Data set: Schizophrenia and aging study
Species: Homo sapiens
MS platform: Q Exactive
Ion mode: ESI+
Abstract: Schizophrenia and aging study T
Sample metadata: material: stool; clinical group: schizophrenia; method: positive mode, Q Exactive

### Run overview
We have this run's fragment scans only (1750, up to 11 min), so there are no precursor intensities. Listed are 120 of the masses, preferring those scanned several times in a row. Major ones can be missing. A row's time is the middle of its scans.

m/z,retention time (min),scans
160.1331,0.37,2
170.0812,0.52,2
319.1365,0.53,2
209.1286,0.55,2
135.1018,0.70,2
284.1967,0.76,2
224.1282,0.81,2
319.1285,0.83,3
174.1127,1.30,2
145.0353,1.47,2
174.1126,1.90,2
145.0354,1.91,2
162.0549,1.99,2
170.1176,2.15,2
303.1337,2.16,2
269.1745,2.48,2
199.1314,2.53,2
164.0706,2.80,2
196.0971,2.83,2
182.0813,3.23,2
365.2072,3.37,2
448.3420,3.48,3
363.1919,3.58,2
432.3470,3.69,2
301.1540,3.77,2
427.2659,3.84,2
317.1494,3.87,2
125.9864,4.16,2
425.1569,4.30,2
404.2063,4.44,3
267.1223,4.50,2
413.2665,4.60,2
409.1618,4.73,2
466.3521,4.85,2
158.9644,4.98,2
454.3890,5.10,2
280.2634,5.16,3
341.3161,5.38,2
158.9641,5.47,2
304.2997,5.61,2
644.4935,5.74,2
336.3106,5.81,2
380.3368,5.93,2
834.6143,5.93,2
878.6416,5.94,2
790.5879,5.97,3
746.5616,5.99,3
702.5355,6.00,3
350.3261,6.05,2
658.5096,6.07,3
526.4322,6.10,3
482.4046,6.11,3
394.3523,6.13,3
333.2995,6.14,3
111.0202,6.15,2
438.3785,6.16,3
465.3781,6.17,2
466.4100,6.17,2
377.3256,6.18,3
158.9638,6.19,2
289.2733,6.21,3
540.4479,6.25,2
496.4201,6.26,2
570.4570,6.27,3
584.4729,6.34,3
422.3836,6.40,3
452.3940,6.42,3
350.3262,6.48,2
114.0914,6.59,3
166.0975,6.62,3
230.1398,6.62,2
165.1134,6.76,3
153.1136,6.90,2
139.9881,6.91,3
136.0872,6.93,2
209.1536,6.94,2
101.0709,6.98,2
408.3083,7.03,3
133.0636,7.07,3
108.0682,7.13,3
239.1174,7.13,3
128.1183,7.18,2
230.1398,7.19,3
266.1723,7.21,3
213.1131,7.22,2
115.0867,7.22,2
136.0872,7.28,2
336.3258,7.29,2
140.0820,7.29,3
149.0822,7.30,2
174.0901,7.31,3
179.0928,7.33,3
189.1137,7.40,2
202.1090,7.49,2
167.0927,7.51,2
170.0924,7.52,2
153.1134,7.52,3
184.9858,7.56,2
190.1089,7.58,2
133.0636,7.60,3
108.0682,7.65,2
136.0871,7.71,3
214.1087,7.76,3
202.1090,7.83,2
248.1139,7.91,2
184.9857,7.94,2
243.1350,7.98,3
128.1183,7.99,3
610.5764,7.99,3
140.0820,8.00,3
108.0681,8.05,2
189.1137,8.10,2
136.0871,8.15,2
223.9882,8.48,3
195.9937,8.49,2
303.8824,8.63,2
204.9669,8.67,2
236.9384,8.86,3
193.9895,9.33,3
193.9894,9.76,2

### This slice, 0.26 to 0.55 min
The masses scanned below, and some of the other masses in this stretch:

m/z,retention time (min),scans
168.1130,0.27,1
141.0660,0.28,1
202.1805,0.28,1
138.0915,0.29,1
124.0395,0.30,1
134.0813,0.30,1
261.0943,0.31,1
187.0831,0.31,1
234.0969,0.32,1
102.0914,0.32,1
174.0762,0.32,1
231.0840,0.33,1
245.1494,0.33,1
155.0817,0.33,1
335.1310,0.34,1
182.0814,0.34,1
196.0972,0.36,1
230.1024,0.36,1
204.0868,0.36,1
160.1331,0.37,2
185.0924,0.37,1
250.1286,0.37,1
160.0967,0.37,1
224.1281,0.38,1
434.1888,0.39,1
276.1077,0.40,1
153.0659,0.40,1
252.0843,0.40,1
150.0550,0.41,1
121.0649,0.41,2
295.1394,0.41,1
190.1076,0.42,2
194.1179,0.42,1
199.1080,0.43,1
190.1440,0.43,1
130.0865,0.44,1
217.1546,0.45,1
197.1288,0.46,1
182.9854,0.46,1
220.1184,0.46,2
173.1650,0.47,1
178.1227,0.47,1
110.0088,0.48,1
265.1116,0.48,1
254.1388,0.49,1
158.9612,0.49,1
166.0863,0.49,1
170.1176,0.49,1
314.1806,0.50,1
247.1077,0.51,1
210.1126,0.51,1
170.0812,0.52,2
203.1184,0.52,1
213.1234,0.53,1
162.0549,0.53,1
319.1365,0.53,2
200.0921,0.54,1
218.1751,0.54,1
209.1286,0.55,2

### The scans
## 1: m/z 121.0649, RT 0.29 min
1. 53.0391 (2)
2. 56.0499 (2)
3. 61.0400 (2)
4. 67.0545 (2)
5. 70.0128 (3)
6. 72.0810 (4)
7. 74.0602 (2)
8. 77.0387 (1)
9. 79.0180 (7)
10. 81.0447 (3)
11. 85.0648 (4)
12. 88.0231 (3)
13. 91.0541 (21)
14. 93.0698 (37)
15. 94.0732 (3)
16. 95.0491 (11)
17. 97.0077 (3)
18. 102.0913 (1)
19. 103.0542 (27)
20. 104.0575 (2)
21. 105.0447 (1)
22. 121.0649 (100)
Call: Ion formula C8H9O+; adduct and structure open. (p = 1.00).
Fragment ions:
53.0391 C4H5+ loss of C4H4O
67.0545 C5H7+ loss of C3H2O
79.0180 C5H3O+ loss of C3H6
91.0541 C7H7+ loss of CH2O
93.0698 C7H9+ loss of CO
95.0491 C6H7O+ loss of C2H2
103.0542 C8H7+ loss of H2O
121.0649 C8H9O+ precursor

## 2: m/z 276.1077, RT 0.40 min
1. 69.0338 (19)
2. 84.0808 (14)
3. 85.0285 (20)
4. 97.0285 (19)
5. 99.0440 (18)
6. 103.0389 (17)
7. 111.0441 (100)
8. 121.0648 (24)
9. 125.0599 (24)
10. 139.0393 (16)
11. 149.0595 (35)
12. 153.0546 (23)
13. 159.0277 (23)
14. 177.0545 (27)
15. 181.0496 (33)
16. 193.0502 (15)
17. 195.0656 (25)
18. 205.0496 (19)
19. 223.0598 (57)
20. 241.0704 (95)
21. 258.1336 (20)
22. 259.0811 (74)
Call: Ion formula C11H18NO7+; adduct and structure open. (p = 1.00).
Fragment ions:
69.0338 C4H5O+
85.0285 C4H5O2+
97.0285 C5H5O2+
99.0440 C5H7O2+
103.0389 C4H7O3+
111.0441 C6H7O2+
121.0648 C8H9O+
125.0599 C7H9O2+
139.0393 C7H7O3+
149.0595 C9H9O2+
153.0546 C8H9O3+
177.0545 C10H9O3+
181.0496 C9H9O4+
193.0502 C10H9O4+
195.0656 C10H11O4+
205.0496 C11H9O4+
223.0598 C11H11O5+ loss of 2 H2O + NH3
241.0704 C11H13O6+ loss of H2O + NH3
259.0811 C11H15O7+ loss of NH3

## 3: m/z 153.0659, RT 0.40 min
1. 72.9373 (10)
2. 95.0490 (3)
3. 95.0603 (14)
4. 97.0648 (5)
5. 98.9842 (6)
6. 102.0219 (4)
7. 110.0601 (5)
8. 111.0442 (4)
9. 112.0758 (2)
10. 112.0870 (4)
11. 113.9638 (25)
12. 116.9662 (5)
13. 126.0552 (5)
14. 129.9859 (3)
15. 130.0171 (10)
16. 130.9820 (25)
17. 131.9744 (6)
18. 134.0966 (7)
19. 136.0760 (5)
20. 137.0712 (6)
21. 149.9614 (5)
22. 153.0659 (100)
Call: Likely formula C7H8N2O2 ([M+H]+, ion C7H9N2O2+).

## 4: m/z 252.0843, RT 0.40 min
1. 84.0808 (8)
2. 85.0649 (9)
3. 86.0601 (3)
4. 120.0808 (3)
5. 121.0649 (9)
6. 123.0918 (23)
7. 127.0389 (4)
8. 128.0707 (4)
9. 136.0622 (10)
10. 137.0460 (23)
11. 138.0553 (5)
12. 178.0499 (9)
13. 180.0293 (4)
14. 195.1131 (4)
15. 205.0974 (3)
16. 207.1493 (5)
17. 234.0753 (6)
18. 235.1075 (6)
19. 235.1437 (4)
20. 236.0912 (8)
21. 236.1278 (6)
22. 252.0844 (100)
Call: Ion formula C10H15NNaO5+; adduct and structure open. Another ion of the same compound would help confirm this.

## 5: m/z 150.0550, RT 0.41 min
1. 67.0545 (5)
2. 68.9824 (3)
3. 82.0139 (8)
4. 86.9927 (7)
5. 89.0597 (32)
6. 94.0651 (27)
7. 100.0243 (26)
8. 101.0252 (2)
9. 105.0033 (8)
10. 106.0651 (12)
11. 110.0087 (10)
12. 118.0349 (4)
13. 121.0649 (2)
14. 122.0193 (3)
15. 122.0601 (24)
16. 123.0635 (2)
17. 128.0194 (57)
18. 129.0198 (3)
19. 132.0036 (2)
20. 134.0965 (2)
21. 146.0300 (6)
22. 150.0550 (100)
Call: Best ion formula, uncertain: C8H8NO2+.

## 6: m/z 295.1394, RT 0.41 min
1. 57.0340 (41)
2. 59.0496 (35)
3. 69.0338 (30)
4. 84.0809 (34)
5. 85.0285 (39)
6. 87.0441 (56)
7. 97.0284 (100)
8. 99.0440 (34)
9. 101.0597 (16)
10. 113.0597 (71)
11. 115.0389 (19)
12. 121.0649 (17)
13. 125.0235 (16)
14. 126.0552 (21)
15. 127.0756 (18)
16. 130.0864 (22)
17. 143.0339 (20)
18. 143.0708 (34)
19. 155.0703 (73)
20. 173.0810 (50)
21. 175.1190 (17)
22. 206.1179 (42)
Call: Tentative formulas, best first: C13H19N4O4+, score 0.15. Low-mass fragments fit 173.0810 C8H13O4+, 143.0708 C7H11O3+, 130.0864 C6H12NO2+, 127.0756 C7H11O2+, 126.0552 C6H8NO2+, 115.0389 C5H7O3+, 113.0597 C6H9O2+, 101.0597 C5H9O2+, 99.0440 C5H7O2+, 87.0441 C4H7O2+, 85.0285 C4H5O2+, 84.0809 C5H10N+, 69.0338 C4H5O+, 59.0496 C3H7O+, 57.0340 C3H5O+. Often a marker: 84.0809 (lysine or pipecolate immonium); isomers are possible.

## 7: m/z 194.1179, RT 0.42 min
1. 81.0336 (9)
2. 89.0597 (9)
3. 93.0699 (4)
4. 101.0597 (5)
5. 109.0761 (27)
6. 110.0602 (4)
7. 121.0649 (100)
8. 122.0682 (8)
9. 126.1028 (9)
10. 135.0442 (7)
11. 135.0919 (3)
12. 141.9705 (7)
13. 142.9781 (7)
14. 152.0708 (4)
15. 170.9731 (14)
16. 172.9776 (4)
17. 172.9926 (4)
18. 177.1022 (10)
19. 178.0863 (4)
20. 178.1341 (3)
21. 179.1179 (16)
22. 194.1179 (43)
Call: Best ion formula, uncertain: C11H16NO2+. (p = 0.90).
Fragment ions:
81.0336 C5H5O+
101.0597 C5H9O2+ loss of C6H7N
121.0649 C8H9O+ loss of C3H7NO
135.0442 C8H7O2+ loss of C3H9N
194.1179 C11H16NO2+ precursor

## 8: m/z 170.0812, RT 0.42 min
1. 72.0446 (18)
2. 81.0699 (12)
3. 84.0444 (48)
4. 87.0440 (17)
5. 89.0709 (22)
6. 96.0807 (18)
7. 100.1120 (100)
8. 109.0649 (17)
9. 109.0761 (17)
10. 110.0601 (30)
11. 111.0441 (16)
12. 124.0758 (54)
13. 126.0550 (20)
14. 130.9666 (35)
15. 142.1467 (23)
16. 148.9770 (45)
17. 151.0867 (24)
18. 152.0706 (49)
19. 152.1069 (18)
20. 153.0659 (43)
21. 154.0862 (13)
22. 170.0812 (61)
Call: Ion formula C8H12NO3+; adduct and structure open.

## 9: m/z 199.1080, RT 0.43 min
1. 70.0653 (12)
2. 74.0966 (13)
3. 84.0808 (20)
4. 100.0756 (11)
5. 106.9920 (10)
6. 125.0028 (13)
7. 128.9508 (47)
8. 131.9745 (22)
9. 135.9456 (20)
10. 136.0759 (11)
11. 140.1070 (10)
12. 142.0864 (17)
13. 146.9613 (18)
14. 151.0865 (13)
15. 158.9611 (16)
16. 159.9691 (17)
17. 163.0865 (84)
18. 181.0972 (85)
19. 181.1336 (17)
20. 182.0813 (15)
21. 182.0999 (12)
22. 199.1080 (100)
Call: Best ion formula, uncertain: C9H15N2O3+. (p = 0.77).
Fragment ions:
70.0653 C4H8N+
74.0966 C4H12N+
84.0808 C5H10N+
100.0756 C5H10NO+ loss of C4H5NO2
136.0759 C8H10NO+ loss of CH5NO2
140.1070 C8H14NO+ loss of CHNO2
142.0864 C7H12NO2+ loss of C2H3NO
151.0865 C8H11N2O+ loss of CH4O2
163.0865 C9H11N2O+ loss of 2 H2O
181.0972 C9H13N2O2+ loss of H2O
182.0813 C9H12NO3+ loss of NH3
199.1080 C9H15N2O3+ precursor

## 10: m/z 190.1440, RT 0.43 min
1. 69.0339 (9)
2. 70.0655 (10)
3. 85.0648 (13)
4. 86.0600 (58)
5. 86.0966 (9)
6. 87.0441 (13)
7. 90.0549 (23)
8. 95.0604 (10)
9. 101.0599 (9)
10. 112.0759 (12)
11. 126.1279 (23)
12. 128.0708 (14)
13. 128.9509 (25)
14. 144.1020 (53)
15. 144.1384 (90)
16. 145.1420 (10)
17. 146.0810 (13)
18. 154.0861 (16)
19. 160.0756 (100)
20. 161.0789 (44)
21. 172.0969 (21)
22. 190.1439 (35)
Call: Likely formula C9H19NO3 ([M+H]+, ion C9H20NO3+). (p = 0.81). Likely class: Carboxylic acids and derivatives.
Fragment ions:
69.0339 C4H5O+
70.0655 C4H8N+
85.0648 C5H9O+
86.0600 C4H8NO+
86.0966 C5H12N+
87.0441 C4H7O2+
90.0549 C3H8NO2+
101.0599 C5H9O2+ loss of C4H11NO
112.0759 C6H10NO+
126.1279 C8H16N+ loss of CH2O2 + H2O
128.0708 C6H10NO2+
144.1020 C7H14NO2+ loss of C2H6O
144.1384 C8H18NO+ loss of CH2O2
146.0810 C6H12NO3+ loss of C3H8
190.1439 C9H20NO3+ precursor

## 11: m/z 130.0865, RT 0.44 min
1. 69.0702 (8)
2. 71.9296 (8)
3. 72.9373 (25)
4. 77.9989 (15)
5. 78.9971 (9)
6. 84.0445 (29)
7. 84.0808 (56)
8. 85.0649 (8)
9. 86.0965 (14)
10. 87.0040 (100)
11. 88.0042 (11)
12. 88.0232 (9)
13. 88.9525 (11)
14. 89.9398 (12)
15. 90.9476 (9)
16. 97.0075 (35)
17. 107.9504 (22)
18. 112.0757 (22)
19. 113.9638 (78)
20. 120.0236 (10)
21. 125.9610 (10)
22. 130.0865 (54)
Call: Likely formula C6H11NO2 ([M+H]+, ion C6H12NO2+). Some main peaks are unassigned, so the spectrum may be mixed.

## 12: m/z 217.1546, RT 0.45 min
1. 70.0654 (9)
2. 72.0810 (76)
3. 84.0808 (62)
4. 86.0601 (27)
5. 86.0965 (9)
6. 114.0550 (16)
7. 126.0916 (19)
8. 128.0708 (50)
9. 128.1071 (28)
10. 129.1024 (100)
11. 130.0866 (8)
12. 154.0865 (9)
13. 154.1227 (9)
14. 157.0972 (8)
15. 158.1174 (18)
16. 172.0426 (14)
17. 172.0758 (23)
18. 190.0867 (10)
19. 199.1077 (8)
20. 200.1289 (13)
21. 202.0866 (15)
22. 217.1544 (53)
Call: Likely formula C10H20N2O3 ([M+H]+, ion C10H21N2O3+). (p = 0.93).
Fragment ions:
70.0654 C4H8N+
72.0810 C4H10N+
84.0808 C5H10N+
86.0601 C4H8NO+
86.0965 C5H12N+
114.0550 C5H8NO2+
126.0916 C7H12NO+ loss of C3H9NO2
128.0708 C6H10NO2+ loss of C4H11NO
128.1071 C7H14NO+ loss of C3H7NO2
129.1024 C6H13N2O+ loss of C4H8O2
130.0866 C6H12NO2+ loss of C4H9NO
154.0865 C8H12NO2+
154.1227 C9H16NO+ loss of CH5NO2
157.0972 C7H13N2O2+ loss of C3H8O
158.1174 C8H16NO2+ loss of C2H5NO
200.1289 C10H18NO3+ loss of NH3
217.1544 C10H21N2O3+ precursor

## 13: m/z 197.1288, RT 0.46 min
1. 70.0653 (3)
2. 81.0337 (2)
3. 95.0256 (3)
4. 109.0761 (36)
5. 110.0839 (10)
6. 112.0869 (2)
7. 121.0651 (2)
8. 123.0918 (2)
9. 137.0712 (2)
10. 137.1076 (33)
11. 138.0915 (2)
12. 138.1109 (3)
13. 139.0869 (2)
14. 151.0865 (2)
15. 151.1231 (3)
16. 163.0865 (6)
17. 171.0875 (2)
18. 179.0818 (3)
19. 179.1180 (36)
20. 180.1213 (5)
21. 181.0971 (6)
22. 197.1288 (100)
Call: Ion formula C10H17N2O2+; adduct and structure open. (p = 1.00).
Fragment ions:
70.0653 C4H8N+
81.0337 C5H5O+
109.0761 C6H9N2+ loss of C4H8O2
121.0651 C8H9O+ loss of C2H8N2O
123.0918 C7H11N2+ loss of C3H6O2
137.0712 C7H9N2O+ loss of C3H8O
137.1076 C8H13N2+ loss of C2H4O2
138.0915 C8H12NO+ loss of C2H5NO
139.0869 C7H11N2O+ loss of C3H6O
151.0865 C8H11N2O+ loss of C2H6O
151.1231 C9H15N2+ loss of CH2O2
163.0865 C9H11N2O+
179.1180 C10H15N2O+ loss of H2O
181.0971 C9H13N2O2+ loss of CH4
197.1288 C10H17N2O2+ precursor

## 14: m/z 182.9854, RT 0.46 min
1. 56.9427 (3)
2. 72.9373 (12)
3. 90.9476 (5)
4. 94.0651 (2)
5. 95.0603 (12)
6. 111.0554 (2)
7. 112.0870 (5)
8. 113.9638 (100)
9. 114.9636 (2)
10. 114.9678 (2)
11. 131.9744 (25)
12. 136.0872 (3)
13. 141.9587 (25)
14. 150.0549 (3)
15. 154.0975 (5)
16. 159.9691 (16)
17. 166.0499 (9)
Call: Reads as inorganic or metal-containing ion. (p = 0.80)

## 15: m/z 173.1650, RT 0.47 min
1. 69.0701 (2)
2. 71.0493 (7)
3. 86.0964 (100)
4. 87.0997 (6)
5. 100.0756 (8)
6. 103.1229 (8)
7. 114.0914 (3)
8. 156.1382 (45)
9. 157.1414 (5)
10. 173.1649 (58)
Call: Likely formula C9H20N2O ([M+H]+, ion C9H21N2O+). (p = 0.99). Likely class: Carboximidic acids and derivatives.
Fragment ions:
71.0493 C4H7O+
86.0964 C5H12N+ loss of C4H9NO
100.0756 C5H10NO+ loss of C4H11N
103.1229 C5H15N2+ loss of C4H6O
156.1382 C9H18NO+ loss of NH3
173.1649 C9H21N2O+ precursor
Candidates for C9H20N2O [M+H]+, with the chance of each:
N-(5-aminopentyl)butanamide, CCCC(=O)NCCCCCN (in silico): 11%
N-(5-aminopentyl)-2-methylpropanamide, CC(C)C(=O)NCCCCCN: 5%
none of these: 84%

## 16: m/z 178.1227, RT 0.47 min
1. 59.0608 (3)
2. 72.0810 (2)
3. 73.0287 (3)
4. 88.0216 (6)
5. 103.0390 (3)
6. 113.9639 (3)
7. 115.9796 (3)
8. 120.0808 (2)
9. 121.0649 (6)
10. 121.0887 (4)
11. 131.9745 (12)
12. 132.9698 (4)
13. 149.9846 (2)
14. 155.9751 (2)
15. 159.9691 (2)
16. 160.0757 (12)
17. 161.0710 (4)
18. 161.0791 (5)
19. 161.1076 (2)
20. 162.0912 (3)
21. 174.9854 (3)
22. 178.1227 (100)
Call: Best ion formula, uncertain: C11H16NO+.

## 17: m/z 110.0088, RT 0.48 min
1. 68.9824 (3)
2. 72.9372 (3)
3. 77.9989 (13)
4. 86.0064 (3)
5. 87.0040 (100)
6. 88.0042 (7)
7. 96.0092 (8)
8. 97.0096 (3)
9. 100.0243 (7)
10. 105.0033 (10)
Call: Likely magnesium adduct ion: MgC3H4NO2+. (p = 0.94)

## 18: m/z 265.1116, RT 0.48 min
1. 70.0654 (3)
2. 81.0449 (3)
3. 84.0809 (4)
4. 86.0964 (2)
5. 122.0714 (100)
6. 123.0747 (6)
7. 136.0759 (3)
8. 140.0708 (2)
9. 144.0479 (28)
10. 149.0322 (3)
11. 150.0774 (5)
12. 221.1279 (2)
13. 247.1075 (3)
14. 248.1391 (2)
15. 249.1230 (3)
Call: Ion formula C12H17N4OS+; adduct and structure open. (p = 1.00). Likely class: Diazines.
Fragment ions:
122.0714 C6H8N3+
144.0479 C6H10NOS+

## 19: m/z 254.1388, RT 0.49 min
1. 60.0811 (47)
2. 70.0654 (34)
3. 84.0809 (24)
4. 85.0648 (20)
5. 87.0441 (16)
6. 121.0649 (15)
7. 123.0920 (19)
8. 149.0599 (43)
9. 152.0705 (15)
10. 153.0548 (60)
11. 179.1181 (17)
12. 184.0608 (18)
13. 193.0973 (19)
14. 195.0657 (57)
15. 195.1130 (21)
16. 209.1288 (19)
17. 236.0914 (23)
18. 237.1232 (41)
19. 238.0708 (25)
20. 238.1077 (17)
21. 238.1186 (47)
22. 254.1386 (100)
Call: Best ion formula, uncertain: C13H20NO4+. (p = 0.61).
Fragment ions:
60.0811 C3H10N+
70.0654 C4H8N+
84.0809 C5H10N+
85.0648 C5H9O+
87.0441 C4H7O2+
121.0649 C8H9O+
149.0599 C9H9O2+
152.0705 C8H10NO2+
153.0548 C8H9O3+
184.0608 C8H10NO4+ loss of C5H10
195.0657 C10H11O4+ loss of C3H9N
238.1077 C12H16NO4+ loss of CH4
254.1386 C13H20NO4+ precursor

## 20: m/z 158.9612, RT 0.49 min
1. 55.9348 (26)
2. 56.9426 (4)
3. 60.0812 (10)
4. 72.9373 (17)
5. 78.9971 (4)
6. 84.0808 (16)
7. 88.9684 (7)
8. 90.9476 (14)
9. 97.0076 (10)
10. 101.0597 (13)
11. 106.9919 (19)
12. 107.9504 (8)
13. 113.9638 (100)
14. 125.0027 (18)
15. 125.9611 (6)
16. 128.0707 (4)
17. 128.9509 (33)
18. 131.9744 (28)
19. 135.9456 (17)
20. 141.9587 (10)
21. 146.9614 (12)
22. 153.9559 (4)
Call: Reads as inorganic or metal-containing ion. (p = 0.80)

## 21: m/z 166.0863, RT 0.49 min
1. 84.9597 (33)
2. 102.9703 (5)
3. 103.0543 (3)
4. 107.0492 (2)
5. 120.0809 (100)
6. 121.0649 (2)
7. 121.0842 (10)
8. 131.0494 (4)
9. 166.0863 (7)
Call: [M+H]+ of C9H11NO2, probably Phenylalanine, NC(Cc1ccccc1)C(=O)O. (p = 0.83).
Fragment ions:
120.0809 C8H10N+ phenylalanine immonium
166.0863 C9H12NO2+ precursor
Candidates for C9H11NO2 [M+H]+, with the chance of each:
Phenylalanine, NC(Cc1ccccc1)C(=O)O: 83%
none of these: 17%

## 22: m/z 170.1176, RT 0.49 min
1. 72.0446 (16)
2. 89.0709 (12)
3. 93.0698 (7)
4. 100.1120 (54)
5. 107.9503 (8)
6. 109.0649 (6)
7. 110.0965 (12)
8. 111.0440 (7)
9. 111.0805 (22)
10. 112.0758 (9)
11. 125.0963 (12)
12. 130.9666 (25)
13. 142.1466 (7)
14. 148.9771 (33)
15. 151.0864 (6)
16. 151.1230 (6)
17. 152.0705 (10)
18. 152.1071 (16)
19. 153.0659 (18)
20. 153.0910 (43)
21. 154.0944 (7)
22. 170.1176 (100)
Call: Ion formula C9H16NO2+; adduct and structure open. (p = 0.99).
Fragment ions:
72.0446 C3H6NO+ loss of C6H10O
93.0698 C7H9+ loss of C2H7NO2
100.1120 C6H14N+ loss of C3H2O2
109.0649 C7H9O+ loss of C2H7NO
110.0965 C7H12N+ loss of C2H4O2
111.0440 C6H7O2+ loss of C3H9N
111.0805 C7H11O+ loss of C2H5NO
112.0758 C6H10NO+ loss of C3H6O
125.0963 C8H13O+ loss of CH3NO
152.1071 C9H14NO+ loss of H2O
153.0910 C9H13O2+ loss of NH3
170.1176 C9H16NO2+ precursor

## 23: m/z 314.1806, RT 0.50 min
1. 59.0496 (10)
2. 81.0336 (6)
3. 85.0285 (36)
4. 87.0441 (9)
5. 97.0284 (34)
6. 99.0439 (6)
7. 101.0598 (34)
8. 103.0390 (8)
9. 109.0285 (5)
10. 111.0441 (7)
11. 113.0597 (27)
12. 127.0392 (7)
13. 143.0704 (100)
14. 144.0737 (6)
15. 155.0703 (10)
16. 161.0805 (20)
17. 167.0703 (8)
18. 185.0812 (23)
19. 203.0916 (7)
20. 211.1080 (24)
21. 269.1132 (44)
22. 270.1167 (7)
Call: Likely formula C12H24O8 ([M+NH4]+, ion C12H28NO8+). (p = 0.78).
Fragment ions:
59.0496 C3H7O+
81.0336 C5H5O+
85.0285 C4H5O2+
87.0441 C4H7O2+
97.0284 C5H5O2+
99.0439 C5H7O2+
101.0598 C5H9O2+
103.0390 C4H7O3+
109.0285 C6H5O2+
111.0441 C6H7O2+
113.0597 C6H9O2+
127.0392 C6H7O3+
143.0704 C7H11O3+
155.0703 C8H11O3+
161.0805 C7H13O4+
167.0703 C9H11O3+
185.0812 C9H13O4+
203.0916 C9H15O5+

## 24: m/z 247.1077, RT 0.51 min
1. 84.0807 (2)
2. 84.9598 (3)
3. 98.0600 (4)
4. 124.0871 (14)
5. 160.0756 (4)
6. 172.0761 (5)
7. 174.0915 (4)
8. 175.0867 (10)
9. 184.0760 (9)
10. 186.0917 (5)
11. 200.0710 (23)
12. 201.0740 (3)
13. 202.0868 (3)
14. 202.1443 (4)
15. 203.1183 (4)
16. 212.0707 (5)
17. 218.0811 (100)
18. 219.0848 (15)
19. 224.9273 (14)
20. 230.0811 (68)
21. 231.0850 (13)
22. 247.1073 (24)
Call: Likely formula C13H14N2O3 ([M+H]+, ion C13H15N2O3+). (p = 0.97). Likely class: Harmala alkaloids.
Fragment ions:
98.0600 C5H8NO+
172.0761 C11H10NO+ loss of C2H5NO2
175.0867 C10H11N2O+ loss of C3H4O2
184.0760 C12H10NO+ loss of CH5NO2
186.0917 C12H12NO+ loss of CH3NO2
200.0710 C12H10NO2+ loss of CH5NO
212.0707 C13H10NO2+ loss of H2O + NH3
218.0811 C12H12NO3+ loss of CH3N
230.0811 C13H12NO3+ loss of NH3
247.1073 C13H15N2O3+ precursor
Candidates for C13H14N2O3 [M+H]+, with the chance of each:
CC1(C(=O)O)NCCc2c1[nH]c1ccc(O)cc21: 41%
O=C(O)CC1NCCc2c1[nH]c1ccc(O)cc21 (in silico): 3%
none of these: 56%

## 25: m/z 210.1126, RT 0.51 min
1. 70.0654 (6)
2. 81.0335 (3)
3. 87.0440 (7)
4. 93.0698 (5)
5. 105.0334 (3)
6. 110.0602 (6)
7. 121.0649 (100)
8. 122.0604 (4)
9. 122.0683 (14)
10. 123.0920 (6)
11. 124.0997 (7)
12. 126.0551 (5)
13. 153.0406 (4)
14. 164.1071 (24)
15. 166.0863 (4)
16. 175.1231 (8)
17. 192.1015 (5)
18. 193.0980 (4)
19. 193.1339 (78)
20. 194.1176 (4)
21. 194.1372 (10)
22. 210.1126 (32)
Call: Likely formula C11H15NO3 ([M+H]+, ion C11H16NO3+). (p = 0.87).
Fragment ions:
70.0654 C4H8N+
87.0440 C4H7O2+
93.0698 C7H9+
110.0602 C6H8NO+
121.0649 C8H9O+ loss of C3H7NO2
122.0604 C7H8NO+ loss of C4H8O2
126.0551 C6H8NO2+ loss of C5H8O
164.1071 C10H14NO+ loss of CH2O2
192.1015 C11H14NO2+ loss of H2O
210.1126 C11H16NO3+ precursor

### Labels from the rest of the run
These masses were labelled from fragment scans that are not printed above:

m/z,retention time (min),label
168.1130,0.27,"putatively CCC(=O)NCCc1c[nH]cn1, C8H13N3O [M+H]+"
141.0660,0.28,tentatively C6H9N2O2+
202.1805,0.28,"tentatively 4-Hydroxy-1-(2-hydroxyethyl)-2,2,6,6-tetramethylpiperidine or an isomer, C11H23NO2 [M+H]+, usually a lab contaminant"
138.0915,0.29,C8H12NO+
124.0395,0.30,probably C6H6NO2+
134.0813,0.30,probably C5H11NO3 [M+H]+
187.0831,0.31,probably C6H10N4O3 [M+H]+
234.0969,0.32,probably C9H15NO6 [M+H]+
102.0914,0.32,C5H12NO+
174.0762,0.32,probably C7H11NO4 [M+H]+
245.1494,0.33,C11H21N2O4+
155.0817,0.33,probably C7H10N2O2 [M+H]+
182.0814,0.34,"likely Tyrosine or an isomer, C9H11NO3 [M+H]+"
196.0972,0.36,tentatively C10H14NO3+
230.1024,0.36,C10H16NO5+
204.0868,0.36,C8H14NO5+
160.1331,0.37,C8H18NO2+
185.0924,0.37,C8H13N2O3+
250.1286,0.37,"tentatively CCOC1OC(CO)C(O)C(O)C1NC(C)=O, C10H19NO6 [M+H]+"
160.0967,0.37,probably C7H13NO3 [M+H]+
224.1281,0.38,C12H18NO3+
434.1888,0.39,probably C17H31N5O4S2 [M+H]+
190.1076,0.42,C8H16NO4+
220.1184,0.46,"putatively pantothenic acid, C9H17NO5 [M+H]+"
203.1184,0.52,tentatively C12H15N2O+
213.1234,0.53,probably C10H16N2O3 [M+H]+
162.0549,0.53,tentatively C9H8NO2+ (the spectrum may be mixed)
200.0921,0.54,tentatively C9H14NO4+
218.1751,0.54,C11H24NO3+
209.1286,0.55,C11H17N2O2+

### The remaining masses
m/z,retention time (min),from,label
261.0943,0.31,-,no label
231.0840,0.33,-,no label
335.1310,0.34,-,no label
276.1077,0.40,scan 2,C11H18NO7+
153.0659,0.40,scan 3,probably C7H8N2O2 [M+H]+
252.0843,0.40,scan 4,probably C10H15NNaO5+
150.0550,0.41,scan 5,tentatively C8H8NO2+
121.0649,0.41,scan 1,C8H9O+
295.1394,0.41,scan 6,no label
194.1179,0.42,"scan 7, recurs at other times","tentatively C11H16NO2+ (perhaps background, or a peak's tail)"
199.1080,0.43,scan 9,tentatively C9H15N2O3+
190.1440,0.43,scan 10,probably C9H19NO3 [M+H]+
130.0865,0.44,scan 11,probably C6H11NO2 [M+H]+ (the spectrum may be mixed)
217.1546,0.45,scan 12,probably C10H20N2O3 [M+H]+
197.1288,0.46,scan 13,C10H17N2O2+
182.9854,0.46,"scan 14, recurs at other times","probably an inorganic or metal-containing ion (perhaps background, or a peak's tail)"
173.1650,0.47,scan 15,probably C9H20N2O [M+H]+
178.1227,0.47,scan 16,tentatively C11H16NO+
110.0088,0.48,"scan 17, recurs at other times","probably a magnesium adduct ion (perhaps background, or a peak's tail)"
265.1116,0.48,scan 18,C12H17N4OS+
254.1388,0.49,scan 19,tentatively C13H20NO4+
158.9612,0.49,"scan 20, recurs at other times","probably an inorganic or metal-containing ion (perhaps background, or a peak's tail)"
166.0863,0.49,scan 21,"likely Phenylalanine, C9H11NO2 [M+H]+"
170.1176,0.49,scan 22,C9H16NO2+
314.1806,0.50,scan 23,probably C12H24O8 [M+NH4]+
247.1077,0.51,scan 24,probably C13H14N2O3 [M+H]+
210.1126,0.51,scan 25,probably C11H15NO3 [M+H]+
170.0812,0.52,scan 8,probably C8H12NO3+
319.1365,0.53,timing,probably [M+Na]+ of the molecule that gives 314.1806 (C12H24O8)

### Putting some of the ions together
- At 0.50 min, 2 masses probably come from one molecule, C12H24O8: 314.1806 [M+NH4]+ and 319.1365 [M+Na]+.